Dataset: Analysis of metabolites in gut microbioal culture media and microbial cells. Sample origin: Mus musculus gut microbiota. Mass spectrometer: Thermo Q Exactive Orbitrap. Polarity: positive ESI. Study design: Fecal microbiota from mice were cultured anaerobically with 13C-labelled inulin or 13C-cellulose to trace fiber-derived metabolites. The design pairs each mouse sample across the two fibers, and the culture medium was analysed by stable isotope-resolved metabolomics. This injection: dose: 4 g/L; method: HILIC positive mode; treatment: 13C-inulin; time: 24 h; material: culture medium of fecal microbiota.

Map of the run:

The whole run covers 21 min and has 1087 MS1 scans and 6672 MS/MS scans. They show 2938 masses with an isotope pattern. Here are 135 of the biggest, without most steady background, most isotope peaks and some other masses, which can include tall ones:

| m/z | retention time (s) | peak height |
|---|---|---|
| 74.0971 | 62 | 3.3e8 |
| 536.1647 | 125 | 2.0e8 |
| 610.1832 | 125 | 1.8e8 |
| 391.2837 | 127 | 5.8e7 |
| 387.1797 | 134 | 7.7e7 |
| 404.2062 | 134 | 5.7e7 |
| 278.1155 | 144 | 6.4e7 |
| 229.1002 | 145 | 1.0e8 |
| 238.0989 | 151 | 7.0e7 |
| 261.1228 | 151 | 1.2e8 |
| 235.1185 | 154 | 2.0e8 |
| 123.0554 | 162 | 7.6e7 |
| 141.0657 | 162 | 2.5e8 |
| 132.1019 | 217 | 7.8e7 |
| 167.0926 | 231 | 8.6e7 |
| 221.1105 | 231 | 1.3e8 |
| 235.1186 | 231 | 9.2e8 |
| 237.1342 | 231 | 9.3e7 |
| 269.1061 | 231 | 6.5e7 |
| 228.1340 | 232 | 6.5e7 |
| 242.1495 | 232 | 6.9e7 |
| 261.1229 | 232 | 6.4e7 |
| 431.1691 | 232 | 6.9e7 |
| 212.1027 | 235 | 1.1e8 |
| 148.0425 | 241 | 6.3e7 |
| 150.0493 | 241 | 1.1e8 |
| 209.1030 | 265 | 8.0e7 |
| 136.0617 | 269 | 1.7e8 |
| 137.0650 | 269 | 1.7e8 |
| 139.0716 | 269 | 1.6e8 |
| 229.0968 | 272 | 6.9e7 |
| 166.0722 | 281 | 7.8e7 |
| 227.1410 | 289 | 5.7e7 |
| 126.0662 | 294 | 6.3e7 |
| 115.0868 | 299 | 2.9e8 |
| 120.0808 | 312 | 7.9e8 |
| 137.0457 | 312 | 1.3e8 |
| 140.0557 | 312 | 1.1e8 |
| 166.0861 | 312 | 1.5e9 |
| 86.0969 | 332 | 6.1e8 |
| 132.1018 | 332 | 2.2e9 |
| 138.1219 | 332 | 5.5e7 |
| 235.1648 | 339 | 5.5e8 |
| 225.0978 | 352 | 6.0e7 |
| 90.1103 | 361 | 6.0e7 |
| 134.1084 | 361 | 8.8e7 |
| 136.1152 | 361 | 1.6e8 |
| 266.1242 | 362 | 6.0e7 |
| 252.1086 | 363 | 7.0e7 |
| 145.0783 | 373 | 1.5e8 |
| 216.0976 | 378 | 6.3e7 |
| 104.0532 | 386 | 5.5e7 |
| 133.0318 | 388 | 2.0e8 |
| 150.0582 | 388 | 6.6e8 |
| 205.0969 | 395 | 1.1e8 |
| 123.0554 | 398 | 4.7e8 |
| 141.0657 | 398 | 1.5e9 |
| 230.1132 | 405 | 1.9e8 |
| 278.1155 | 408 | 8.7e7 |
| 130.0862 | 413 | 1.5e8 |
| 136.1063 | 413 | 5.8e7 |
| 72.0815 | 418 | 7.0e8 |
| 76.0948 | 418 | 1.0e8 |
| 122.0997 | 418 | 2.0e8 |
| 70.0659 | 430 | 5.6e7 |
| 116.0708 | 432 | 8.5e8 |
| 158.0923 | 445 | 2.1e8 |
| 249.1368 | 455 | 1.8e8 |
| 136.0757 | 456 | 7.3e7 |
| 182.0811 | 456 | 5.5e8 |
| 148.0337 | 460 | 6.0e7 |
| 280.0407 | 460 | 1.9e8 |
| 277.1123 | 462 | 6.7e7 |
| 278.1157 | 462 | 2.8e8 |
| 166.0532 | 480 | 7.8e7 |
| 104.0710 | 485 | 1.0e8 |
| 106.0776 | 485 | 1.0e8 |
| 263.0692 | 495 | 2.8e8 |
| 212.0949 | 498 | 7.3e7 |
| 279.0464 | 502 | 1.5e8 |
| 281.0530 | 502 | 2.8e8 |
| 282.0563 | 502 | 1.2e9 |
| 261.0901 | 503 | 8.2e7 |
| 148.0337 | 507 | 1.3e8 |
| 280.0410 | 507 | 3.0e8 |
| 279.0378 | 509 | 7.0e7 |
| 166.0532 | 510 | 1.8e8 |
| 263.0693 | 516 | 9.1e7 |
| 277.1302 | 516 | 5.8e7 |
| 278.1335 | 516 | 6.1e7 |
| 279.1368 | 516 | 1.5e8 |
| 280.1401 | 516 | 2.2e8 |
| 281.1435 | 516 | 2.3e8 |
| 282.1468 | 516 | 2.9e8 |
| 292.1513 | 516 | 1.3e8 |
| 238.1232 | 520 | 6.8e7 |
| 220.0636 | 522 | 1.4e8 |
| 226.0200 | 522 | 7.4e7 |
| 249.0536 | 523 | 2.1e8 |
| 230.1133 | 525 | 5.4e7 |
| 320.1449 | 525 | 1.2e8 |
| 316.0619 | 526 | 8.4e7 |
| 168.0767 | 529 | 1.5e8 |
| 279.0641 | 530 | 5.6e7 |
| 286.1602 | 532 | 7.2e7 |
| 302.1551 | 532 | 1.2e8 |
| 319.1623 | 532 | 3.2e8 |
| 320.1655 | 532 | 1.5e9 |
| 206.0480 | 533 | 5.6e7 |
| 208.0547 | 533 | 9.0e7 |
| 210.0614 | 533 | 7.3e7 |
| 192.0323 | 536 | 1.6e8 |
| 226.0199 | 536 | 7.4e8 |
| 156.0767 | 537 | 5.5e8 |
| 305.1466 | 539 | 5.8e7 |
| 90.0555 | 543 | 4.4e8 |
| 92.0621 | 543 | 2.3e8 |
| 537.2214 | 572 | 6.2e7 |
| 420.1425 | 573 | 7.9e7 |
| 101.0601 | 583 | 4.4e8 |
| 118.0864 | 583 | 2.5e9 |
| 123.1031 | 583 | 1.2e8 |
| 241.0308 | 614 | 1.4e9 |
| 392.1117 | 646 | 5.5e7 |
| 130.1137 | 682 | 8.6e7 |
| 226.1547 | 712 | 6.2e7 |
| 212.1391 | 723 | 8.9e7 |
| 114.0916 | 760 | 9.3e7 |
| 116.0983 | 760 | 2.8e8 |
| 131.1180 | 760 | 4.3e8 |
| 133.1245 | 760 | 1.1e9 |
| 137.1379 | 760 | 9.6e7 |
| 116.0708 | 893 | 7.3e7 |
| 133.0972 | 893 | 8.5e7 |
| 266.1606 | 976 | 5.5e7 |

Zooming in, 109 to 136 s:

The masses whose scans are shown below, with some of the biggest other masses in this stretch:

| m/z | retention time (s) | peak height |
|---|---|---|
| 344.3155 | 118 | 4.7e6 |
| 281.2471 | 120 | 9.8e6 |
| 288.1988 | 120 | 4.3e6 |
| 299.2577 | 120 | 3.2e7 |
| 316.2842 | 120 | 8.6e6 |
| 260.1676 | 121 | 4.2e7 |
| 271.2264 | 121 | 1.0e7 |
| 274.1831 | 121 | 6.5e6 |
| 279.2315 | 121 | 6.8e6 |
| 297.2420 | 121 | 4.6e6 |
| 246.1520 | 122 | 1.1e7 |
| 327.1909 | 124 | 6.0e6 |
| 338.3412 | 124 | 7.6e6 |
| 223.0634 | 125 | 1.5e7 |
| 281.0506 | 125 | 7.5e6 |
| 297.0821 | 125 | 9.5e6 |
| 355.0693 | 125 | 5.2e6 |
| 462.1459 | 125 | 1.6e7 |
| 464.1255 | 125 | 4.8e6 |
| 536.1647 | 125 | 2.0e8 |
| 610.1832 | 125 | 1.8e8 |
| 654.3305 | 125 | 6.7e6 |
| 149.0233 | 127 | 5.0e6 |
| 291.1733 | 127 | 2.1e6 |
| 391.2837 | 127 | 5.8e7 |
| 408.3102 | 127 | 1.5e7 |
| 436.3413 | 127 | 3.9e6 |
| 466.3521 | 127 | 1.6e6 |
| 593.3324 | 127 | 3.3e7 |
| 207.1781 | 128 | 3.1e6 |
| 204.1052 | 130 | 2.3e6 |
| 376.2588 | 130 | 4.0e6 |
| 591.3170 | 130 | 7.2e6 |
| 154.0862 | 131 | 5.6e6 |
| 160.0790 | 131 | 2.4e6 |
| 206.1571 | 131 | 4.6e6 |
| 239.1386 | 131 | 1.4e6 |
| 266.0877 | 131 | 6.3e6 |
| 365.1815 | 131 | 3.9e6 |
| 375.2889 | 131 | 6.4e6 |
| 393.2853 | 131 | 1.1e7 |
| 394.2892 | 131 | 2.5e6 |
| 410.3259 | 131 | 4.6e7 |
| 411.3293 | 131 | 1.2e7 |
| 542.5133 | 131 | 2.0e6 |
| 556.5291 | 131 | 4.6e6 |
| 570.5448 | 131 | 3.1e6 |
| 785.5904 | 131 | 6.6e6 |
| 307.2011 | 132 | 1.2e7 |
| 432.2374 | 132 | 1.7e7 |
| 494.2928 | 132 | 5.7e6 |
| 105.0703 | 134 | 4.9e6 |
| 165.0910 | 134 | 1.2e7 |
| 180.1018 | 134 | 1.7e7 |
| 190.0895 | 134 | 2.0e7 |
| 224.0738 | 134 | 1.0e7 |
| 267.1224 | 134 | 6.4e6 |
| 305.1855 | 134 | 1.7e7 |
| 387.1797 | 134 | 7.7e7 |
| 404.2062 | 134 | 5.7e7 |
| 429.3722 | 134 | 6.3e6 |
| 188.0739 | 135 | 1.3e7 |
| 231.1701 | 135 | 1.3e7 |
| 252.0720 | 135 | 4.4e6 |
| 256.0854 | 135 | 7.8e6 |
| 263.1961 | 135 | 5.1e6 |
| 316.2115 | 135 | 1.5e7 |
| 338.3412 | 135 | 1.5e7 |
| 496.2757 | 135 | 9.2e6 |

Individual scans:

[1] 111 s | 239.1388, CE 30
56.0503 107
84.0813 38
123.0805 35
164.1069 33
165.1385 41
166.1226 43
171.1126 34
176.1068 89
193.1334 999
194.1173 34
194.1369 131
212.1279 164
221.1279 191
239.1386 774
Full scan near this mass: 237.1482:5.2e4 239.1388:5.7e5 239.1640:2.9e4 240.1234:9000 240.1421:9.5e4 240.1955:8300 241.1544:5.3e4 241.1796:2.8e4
The ion is C12H19N2O3+.
Assigned peaks:
239.1386 C12H19N2O3+ precursor
221.1279 C12H17N2O2+ loss of H2O
212.1279 C11H18NO3+ loss of HCN
193.1334 C11H17N2O+ loss of CH2O2
176.1068 C11H14NO+ loss of CH5NO2
166.1226 C10H16NO+ loss of C2H3NO2
165.1385 C10H17N2+ loss of C2H2O3
56.0503 C3H6N+

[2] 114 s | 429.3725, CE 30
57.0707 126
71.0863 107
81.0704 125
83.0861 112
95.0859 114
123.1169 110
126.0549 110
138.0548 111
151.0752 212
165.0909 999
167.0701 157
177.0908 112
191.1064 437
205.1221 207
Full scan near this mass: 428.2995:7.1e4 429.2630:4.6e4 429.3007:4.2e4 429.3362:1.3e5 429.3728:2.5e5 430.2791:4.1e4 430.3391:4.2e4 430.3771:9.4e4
Ion formula probably C29H49O2+. Likely class: Prenol lipids.
Assigned peaks:
205.1221 C13H17O2+
191.1064 C12H15O2+
177.0908 C11H13O2+
165.0909 C10H13O2+
151.0752 C9H11O2+
123.1169 C9H15+
95.0859 C7H11+
83.0861 C6H11+
81.0704 C6H9+
71.0863 C5H11+
57.0707 C4H9+

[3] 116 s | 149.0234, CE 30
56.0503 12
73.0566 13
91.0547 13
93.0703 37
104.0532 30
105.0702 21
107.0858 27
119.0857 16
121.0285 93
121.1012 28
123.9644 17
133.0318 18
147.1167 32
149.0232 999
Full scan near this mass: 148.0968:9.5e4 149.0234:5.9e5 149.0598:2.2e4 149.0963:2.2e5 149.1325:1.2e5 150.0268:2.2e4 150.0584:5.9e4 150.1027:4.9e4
Ion formula probably C8H5O3+.

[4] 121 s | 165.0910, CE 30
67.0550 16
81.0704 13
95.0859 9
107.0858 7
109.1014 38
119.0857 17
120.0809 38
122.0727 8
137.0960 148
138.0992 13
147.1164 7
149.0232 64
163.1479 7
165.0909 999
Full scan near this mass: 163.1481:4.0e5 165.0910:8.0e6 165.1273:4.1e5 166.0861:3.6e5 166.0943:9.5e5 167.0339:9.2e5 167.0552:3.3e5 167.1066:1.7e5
Neutral losses: CO to 137.0960, CH2O2 to 119.0857. By mass alone: 120.0809 C8H10N+, 119.0857 C9H11+, 109.1014 C8H13+, 95.0859 C7H11+, 81.0704 C6H9+, 67.0550 C5H7+. Often a marker: 120.0809 (phenylalanine immonium); isomers are possible. No confident formula. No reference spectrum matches.

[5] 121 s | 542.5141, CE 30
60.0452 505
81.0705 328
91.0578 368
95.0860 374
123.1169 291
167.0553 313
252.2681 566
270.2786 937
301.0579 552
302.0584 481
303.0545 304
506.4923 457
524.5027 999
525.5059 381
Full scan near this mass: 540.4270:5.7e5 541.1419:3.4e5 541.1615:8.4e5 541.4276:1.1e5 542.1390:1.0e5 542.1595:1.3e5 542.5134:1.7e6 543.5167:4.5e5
C33H68NO4+; most likely C33H67NO4 as [M+H]+. No structure assigned. Likely class: Sphingolipids.
Assigned peaks:
524.5027 C33H66NO3+ loss of H2O
506.4923 C33H64NO2+ loss of 2 H2O
270.2786 C17H36NO+
252.2681 C17H34N+
123.1169 C9H15+
95.0860 C7H11+
81.0705 C6H9+
60.0452 C2H6NO+

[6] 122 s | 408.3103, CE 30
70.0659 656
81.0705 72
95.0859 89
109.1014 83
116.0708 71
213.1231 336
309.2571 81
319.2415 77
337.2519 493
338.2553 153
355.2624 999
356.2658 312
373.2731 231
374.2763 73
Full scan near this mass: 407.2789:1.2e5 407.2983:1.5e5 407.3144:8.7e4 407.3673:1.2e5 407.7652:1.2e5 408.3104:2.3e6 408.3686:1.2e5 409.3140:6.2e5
The ion is C24H42NO4+. Likely class: Steroids and steroid derivatives.
Assigned peaks:
373.2731 C24H37O3+ loss of H2O + NH3
355.2624 C24H35O2+ loss of 2 H2O + NH3
337.2519 C24H33O+
319.2415 C24H31+
309.2571 C23H33+
109.1014 C8H13+
95.0859 C7H11+
81.0705 C6H9+

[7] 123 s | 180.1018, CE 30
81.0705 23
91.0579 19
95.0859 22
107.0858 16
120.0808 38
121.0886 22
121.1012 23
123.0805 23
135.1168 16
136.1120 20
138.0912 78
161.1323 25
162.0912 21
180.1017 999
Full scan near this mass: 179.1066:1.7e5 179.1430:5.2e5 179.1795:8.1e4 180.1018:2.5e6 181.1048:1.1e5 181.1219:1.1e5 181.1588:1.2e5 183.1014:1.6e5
The ion is C10H14NO2+.
Assigned peaks:
180.1017 C10H14NO2+ precursor
162.0912 C10H12NO+ loss of H2O
138.0912 C8H12NO+ loss of C2H2O
136.1120 C9H14N+ loss of CO2
123.0805 C8H11O+ loss of C2H3NO
121.1012 C9H13+ loss of CHNO2
121.0886 C8H11N+•
120.0808 C8H10N+ loss of C2H4O2
107.0858 C8H11+ loss of C2H3NO2
95.0859 C7H11+ loss of C3H3NO2
81.0705 C6H9+ loss of C4H5NO2

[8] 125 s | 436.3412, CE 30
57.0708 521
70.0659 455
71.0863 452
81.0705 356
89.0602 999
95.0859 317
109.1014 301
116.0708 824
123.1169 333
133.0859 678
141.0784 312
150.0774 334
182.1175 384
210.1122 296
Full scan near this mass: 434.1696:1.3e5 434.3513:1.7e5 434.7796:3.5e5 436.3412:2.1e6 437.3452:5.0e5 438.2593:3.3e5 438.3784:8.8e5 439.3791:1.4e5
Ion formula probably C26H46NO4+.
Assigned peaks:
210.1122 C11H16NO3+
182.1175 C10H16NO2+
123.1169 C9H15+
116.0708 C5H10NO2+
109.1014 C8H13+
95.0859 C7H11+
81.0705 C6H9+
71.0863 C5H11+
70.0659 C4H8N+
57.0708 C4H9+

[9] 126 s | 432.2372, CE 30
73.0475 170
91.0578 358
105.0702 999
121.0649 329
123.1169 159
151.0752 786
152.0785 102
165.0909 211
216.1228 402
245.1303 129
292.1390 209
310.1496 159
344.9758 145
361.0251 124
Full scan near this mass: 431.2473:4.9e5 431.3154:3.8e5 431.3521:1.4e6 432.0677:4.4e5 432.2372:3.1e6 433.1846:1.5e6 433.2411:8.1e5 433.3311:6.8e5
By mass alone: 123.1169 C9H15+, 105.0702 C8H9+. No confident formula. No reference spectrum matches.

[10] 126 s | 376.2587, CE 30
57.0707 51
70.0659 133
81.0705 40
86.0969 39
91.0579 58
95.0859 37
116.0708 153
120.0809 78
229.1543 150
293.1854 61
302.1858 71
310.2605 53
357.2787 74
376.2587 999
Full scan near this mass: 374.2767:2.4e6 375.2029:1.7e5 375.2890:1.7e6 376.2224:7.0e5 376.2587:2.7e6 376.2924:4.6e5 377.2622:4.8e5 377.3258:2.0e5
Ion formula probably C21H34N3O3+.
Assigned peaks:
376.2587 C21H34N3O3+ precursor
302.1858 C17H24N3O2+ loss of C4H10O
293.1854 C16H25N2O3+ loss of C5H9N
229.1543 C11H21N2O3+
120.0809 C8H10N+
116.0708 C5H10NO2+
95.0859 C7H11+
86.0969 C5H12N+
81.0705 C6H9+
70.0659 C4H8N+
57.0707 C4H9+

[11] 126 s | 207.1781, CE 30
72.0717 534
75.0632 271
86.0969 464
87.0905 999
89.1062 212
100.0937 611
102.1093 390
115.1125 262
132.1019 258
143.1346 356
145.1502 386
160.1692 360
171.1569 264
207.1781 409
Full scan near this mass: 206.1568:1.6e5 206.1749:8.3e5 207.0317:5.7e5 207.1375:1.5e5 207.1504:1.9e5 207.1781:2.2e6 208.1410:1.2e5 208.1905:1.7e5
Neutral losses: 2 H2O to 171.1569. No confident formula. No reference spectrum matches.

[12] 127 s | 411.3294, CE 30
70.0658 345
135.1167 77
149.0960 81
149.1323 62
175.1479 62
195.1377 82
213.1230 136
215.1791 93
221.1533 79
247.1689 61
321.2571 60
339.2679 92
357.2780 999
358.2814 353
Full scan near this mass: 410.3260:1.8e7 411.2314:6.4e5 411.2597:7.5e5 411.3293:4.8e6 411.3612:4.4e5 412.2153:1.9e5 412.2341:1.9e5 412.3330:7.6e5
The ion is C24H44NO4+. Likely class: Steroids and steroid derivatives. What was isolated is the M+1 isotope of that ion.

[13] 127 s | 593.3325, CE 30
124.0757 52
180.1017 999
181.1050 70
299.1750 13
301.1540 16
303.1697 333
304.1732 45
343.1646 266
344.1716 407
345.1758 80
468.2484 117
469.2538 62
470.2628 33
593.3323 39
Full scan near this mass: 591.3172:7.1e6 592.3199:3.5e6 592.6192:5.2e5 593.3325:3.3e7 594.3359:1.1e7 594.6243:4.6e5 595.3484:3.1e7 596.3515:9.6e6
Tentatively Urobilinogen, CCC1=C(C)C(Cc2[nH]c(Cc3[nH]c(CC4NC(=O)C(C)=C4CC)c(C)c3CCC(=O)O)c(CCC(=O)O)c2C)NC1=O or a related isomer (C33H44N4O6, [M+H]+). Likely class: Tetrapyrroles and derivatives.
Assigned peaks:
593.3323 C33H45N4O6+ precursor
468.2484 C26H34N3O5+
343.1646 C19H23N2O4+
303.1697 C17H23N2O3+
180.1017 C10H14NO2+
124.0757 C7H10NO+
Ranked candidates for C33H44N4O6 [M+H]+:
Urobilinogen, CCC1=C(C)C(Cc2[nH]c(Cc3[nH]c(CC4NC(=O)C(C)=C4CC)c(C)c3CCC(=O)O)c(CCC(=O)O)c2C)NC1=O 38%
CCC1=C(C)C(Cc2[nH]c(Cc3[nH]c(CC4NC(=O)C(CC)=C4C)c(C)c3CCC(=O)O)c(CCC(=O)O)c2C)NC1=O 6%
other 56%

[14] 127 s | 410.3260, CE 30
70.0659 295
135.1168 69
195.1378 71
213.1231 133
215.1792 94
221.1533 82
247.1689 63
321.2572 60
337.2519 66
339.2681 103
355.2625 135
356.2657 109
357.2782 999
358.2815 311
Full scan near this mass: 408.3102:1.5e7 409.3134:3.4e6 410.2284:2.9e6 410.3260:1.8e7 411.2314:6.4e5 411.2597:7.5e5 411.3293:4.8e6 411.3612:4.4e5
The ion is C24H44NO4+. Likely class: Steroids and steroid derivatives.
Assigned peaks:
357.2782 C24H37O2+ loss of 2 H2O + NH3
339.2681 C24H35O+
321.2572 C24H33+
221.1533 C14H21O2+
215.1792 C16H23+
195.1378 C12H19O2+
135.1168 C10H15+

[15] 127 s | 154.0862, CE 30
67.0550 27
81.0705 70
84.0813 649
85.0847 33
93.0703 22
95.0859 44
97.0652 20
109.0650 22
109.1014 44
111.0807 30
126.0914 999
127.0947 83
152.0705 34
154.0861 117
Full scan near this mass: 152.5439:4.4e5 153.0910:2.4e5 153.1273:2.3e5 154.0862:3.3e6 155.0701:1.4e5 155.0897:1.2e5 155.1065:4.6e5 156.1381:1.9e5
The ion is C8H12NO2+.
Assigned peaks:
154.0861 C8H12NO2+ precursor
126.0914 C7H12NO+ loss of CO
95.0859 C7H11+ loss of CHNO2
84.0813 C5H10N+ loss of C3H2O2
81.0705 C6H9+ loss of C2H3NO2

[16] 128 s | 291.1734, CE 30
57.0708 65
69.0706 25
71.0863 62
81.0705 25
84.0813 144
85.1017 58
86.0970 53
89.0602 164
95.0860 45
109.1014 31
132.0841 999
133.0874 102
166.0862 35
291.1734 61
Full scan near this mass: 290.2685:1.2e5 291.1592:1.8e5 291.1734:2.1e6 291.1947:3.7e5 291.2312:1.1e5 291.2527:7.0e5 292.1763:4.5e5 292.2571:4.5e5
Ion formula probably C13H27N2O3S+.
Assigned peaks:
291.1734 C13H27N2O3S+ precursor
132.0841 C6H14NS+
95.0860 C7H11+
86.0970 C5H12N+
85.1017 C6H13+
84.0813 C5H10N+
71.0863 C5H11+
57.0708 C4H9+
Ranked candidates for C13H26N2O3S [M+H]+:
CCCCSCC(N)C(=O)NC(CC(C)C)C(=O)O 14%
other 86%

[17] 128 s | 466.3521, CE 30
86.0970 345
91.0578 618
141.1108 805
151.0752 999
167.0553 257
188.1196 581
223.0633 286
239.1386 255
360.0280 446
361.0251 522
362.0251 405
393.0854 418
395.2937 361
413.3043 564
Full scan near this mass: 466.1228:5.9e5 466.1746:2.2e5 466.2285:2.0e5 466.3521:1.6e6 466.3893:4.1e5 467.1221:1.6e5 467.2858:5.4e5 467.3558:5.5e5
Ion formula probably C27H48NO5+. Much of the strong signal is not assigned to this ion.

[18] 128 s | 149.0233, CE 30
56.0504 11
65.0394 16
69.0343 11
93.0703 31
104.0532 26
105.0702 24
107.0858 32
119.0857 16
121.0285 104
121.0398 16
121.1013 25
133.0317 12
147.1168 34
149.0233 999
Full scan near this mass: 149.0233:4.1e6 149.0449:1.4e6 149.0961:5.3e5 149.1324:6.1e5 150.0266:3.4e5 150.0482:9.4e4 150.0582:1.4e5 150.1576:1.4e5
The ion is C8H5O3+.

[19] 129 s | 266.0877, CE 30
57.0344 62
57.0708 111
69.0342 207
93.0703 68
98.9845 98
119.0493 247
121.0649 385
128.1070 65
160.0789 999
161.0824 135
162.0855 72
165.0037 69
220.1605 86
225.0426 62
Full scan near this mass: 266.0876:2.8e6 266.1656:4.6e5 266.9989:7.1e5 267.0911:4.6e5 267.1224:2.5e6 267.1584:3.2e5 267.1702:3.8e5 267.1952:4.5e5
C10H20NO3S2+; most likely C10H19NO3S2 as [M+H]+. No structure assigned.
Assigned peaks:
165.0037 C5H9O2S2+
160.0789 C7H14NOS+
128.1070 C7H14NO+
121.0649 C8H9O+
119.0493 C8H7O+
93.0703 C7H9+
69.0342 C4H5O+
57.0708 C4H9+
57.0344 C3H5O+

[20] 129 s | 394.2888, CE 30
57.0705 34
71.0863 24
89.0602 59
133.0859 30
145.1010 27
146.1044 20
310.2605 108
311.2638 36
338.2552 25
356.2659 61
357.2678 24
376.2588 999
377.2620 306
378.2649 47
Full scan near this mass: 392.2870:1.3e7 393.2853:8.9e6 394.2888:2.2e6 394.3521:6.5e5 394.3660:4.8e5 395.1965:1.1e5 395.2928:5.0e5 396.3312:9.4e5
Tentatively CC(C)(C)C(=O)Nc1cc(NC(=O)C(C)(C)C)cc(NC(=O)C(C)(C)C)c1 (C21H33N3O3, [M+NH4]+). Likely class: Benzene and substituted derivatives. What was isolated is the M+1 isotope of that ion.

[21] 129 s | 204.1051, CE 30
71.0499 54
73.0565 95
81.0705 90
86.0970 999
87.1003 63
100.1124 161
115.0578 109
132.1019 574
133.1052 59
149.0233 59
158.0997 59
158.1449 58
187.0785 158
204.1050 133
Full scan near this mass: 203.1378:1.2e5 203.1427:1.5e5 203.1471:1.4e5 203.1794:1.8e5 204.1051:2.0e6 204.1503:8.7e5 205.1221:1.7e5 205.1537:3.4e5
C9H18NO2S+; most likely C9H17NO2S as [M+H]+. No structure assigned. Likely class: Carboxylic acids and derivatives.
Assigned peaks:
204.1050 C9H18NO2S+ precursor
187.0785 C9H15O2S+ loss of NH3
158.0997 C8H16NS+ loss of CH2O2
132.1019 C6H14NO2+ loss of C3H4S
115.0578 C6H11S+ loss of C3H7NO2
100.1124 C6H14N+
86.0970 C5H12N+
81.0705 C6H9+
71.0499 C4H7O+

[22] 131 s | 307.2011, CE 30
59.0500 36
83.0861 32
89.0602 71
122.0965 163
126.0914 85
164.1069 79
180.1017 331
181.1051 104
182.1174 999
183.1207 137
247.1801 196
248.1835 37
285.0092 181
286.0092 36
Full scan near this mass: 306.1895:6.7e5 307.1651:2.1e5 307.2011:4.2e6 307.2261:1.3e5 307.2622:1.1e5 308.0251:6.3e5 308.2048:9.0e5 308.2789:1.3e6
C17H27N2O3+; most likely C17H26N2O3 as [M+H]+. No structure assigned. This scan alone may not settle the call.
Assigned peaks:
247.1801 C15H23N2O+ loss of C2H4O2
182.1174 C10H16NO2+
180.1017 C10H14NO2+
164.1069 C10H14NO+
126.0914 C7H12NO+
122.0965 C8H12N+

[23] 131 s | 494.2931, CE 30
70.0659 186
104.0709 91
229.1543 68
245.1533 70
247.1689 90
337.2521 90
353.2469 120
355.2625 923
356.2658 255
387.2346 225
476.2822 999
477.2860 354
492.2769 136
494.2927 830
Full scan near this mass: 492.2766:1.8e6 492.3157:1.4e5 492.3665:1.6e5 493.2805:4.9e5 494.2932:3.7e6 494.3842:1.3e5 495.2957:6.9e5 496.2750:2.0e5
Neutral losses: H2O to 476.2822. By mass alone: 104.0709 C4H10NO2+, 70.0659 C4H8N+. Often a marker: 70.0659 (proline immonium); isomers are possible. No confident formula. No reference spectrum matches.

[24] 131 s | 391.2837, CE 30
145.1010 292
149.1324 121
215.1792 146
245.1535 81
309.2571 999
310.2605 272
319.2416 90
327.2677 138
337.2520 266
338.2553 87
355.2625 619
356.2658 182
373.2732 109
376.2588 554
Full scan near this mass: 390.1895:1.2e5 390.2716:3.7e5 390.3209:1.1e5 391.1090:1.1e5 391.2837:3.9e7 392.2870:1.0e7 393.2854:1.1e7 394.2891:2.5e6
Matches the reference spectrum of 12-Ketolithocholic acid. Formula C24H38O4, ion [M+H]+, structure CC(CCC(=O)O)C1CCC2C3CCC4CC(O)CCC4(C)C3CC(=O)C12C. Belongs to Lipids and lipid-like molecules / Steroids and steroid derivatives.
Assigned peaks:
373.2732 C24H37O3+ loss of H2O
355.2625 C24H35O2+ loss of 2 H2O
337.2520 C24H33O+ loss of 3 H2O
327.2677 C23H35O+ loss of CH2O2 + H2O
319.2416 C24H31+
309.2571 C23H33+
245.1535 C16H21O2+
215.1792 C16H23+
149.1324 C11H17+
145.1010 C11H13+

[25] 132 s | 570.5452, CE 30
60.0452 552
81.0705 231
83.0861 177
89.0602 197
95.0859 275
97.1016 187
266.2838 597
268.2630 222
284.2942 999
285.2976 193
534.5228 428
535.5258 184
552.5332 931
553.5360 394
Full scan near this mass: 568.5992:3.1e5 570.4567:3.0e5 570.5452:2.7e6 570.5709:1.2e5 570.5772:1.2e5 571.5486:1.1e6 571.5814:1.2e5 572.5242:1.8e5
C35H72NO4+; most likely C35H71NO4 as [M+H]+. No structure assigned. Likely class: Sphingolipids.
Assigned peaks:
552.5332 C35H70NO3+ loss of H2O
534.5228 C35H68NO2+ loss of 2 H2O
284.2942 C18H38NO+
268.2630 C17H34NO+
266.2838 C18H36N+
97.1016 C7H13+
95.0859 C7H11+
83.0861 C6H11+
81.0705 C6H9+
60.0452 C2H6NO+

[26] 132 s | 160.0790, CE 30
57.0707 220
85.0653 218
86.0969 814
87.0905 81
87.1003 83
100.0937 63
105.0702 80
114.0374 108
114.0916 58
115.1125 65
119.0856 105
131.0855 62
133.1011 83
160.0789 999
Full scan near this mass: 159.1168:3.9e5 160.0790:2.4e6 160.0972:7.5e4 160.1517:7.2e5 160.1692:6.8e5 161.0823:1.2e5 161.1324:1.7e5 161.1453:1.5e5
Appears at about the same time as scan 19, whose fragments include this mass, so it may be a piece broken off in the ion source. Going by this scan only: Ion formula probably C7H14NOS+.
Assigned peaks:
160.0789 C7H14NOS+ precursor
114.0916 C6H12NO+ loss of CH2S
114.0374 C5H8NS+ loss of C2H6O
86.0969 C5H12N+ loss of C2H2OS
85.0653 C5H9O+ loss of C2H5NS
57.0707 C4H9+

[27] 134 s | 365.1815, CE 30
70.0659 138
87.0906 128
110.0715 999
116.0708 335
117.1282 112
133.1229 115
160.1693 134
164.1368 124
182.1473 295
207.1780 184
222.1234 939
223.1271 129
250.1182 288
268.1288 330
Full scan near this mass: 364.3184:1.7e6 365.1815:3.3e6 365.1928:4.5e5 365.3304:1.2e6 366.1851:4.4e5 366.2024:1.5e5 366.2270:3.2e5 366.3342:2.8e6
C17H25N4O5+; most likely C17H24N4O5 as [M+H]+. No structure assigned. Likely class: Carboxylic acids and derivatives.
Assigned peaks:
268.1288 C12H18N3O4+ loss of C5H7NO
250.1182 C12H16N3O3+
222.1234 C11H16N3O2+
133.1229 C7H17O2+
117.1282 C7H17O+
116.0708 C5H10NO2+
110.0715 C5H8N3+
70.0659 C4H8N+

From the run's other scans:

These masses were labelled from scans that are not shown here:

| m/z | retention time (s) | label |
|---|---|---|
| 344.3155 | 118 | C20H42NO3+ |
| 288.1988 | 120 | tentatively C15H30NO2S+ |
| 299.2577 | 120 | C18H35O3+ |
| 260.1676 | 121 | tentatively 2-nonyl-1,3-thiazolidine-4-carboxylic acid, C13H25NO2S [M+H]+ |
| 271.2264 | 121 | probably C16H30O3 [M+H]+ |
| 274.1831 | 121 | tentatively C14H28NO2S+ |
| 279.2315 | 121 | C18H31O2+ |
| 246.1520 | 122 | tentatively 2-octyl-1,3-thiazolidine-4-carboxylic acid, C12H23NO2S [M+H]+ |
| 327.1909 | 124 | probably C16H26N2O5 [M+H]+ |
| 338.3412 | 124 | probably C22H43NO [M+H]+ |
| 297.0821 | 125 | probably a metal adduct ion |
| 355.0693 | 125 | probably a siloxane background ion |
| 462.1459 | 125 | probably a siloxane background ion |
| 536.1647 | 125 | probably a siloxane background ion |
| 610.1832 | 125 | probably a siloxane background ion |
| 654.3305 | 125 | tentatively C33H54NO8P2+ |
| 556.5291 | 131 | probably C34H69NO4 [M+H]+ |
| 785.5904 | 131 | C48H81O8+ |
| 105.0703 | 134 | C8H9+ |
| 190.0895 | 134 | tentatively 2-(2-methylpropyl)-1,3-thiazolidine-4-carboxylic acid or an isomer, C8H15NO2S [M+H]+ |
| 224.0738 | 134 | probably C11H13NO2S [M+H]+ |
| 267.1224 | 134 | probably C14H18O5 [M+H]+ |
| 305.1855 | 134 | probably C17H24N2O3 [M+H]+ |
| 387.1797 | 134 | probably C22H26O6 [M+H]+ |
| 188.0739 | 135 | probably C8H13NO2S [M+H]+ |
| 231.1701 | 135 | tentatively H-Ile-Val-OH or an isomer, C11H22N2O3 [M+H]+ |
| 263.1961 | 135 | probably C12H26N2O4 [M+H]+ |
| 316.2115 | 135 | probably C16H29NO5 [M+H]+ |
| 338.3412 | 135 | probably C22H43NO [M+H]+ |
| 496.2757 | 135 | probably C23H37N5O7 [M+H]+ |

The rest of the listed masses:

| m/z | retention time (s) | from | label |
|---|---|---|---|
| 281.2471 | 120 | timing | probably [M+H-H2O]+ of the molecule that gives 299.2577 (C18H34O3) |
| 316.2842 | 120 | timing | probably [M+NH4]+ of the molecule that gives 299.2577 (C18H34O3) |
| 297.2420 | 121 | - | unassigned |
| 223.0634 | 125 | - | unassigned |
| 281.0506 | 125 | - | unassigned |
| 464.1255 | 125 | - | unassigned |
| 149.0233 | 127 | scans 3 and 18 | tentatively C8H5O3+ |
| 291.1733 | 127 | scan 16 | tentatively C13H27N2O3S+ |
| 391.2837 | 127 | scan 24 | putatively 12-Ketolithocholic acid, C24H38O4 [M+H]+ |
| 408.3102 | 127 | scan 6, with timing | probably [M+NH4]+ of the molecule that gives 391.2837 (putatively 12-Ketolithocholic acid) |
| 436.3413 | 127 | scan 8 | tentatively C26H46NO4+ |
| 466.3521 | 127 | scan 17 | tentatively C27H48NO5+ (the spectrum may be mixed) |
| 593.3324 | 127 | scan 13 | tentatively Urobilinogen or an isomer, C33H44N4O6 [M+H]+ |
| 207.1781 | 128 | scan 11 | unassigned |
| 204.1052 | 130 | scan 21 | probably C9H17NO2S [M+H]+ |
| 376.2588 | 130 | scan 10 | tentatively C21H34N3O3+ |
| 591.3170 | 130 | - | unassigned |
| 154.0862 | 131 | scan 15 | C8H12NO2+ |
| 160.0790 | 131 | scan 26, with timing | C7H14NOS+, probably an in-source fragment of the molecule that gives 266.0877 (C10H19NO3S2) |
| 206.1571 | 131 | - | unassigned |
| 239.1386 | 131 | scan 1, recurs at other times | C12H19N2O3+ (perhaps background, or a peak's tail) |
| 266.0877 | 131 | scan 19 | probably C10H19NO3S2 [M+H]+ |
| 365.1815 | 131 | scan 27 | probably C17H24N4O5 [M+H]+ |
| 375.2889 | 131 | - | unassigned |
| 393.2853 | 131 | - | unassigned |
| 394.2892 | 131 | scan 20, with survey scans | probably an isotope peak of 393.2853 |
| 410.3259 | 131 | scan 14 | C24H44NO4+ |
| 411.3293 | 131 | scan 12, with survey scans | probably an isotope peak of 410.3259 |
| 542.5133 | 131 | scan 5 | probably C33H67NO4 [M+H]+ |
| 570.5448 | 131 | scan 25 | probably C35H71NO4 [M+H]+ |
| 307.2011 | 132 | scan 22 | probably C17H26N2O3 [M+H]+ |
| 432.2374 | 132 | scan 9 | unassigned |
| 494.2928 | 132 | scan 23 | unassigned |
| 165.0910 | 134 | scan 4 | unassigned |
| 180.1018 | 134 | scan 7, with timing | C10H14NO2+, probably an in-source fragment of the molecule that gives 307.2011 (C17H26N2O3) |
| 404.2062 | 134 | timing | probably [M+NH4]+ of the molecule that gives 387.1797 (C22H26O6) |
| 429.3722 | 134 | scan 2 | tentatively C29H49O2+ |
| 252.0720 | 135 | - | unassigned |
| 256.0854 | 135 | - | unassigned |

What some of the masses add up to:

- At 120 s, 3 masses probably come from one molecule, C18H34O3: 299.2577 [M+H]+, 316.2842 [M+NH4]+ and 281.2471 [M+H-H2O]+.
- At 127 s, 2 masses probably come from one molecule, putatively 12-Ketolithocholic acid (C24H38O4): 391.2837 [M+H]+ and 408.3102 [M+NH4]+.
- At 131 s, 2 masses probably come from one molecule, C10H19NO3S2: 266.0877 [M+H]+ and 160.0790 fragment.
- At 132 s, 2 masses probably come from one molecule, C17H26N2O3: 307.2011 [M+H]+ and 180.1018 fragment.
- At 134 s, 2 masses probably come from one molecule, C22H26O6: 387.1797 [M+H]+ and 404.2062 [M+NH4]+.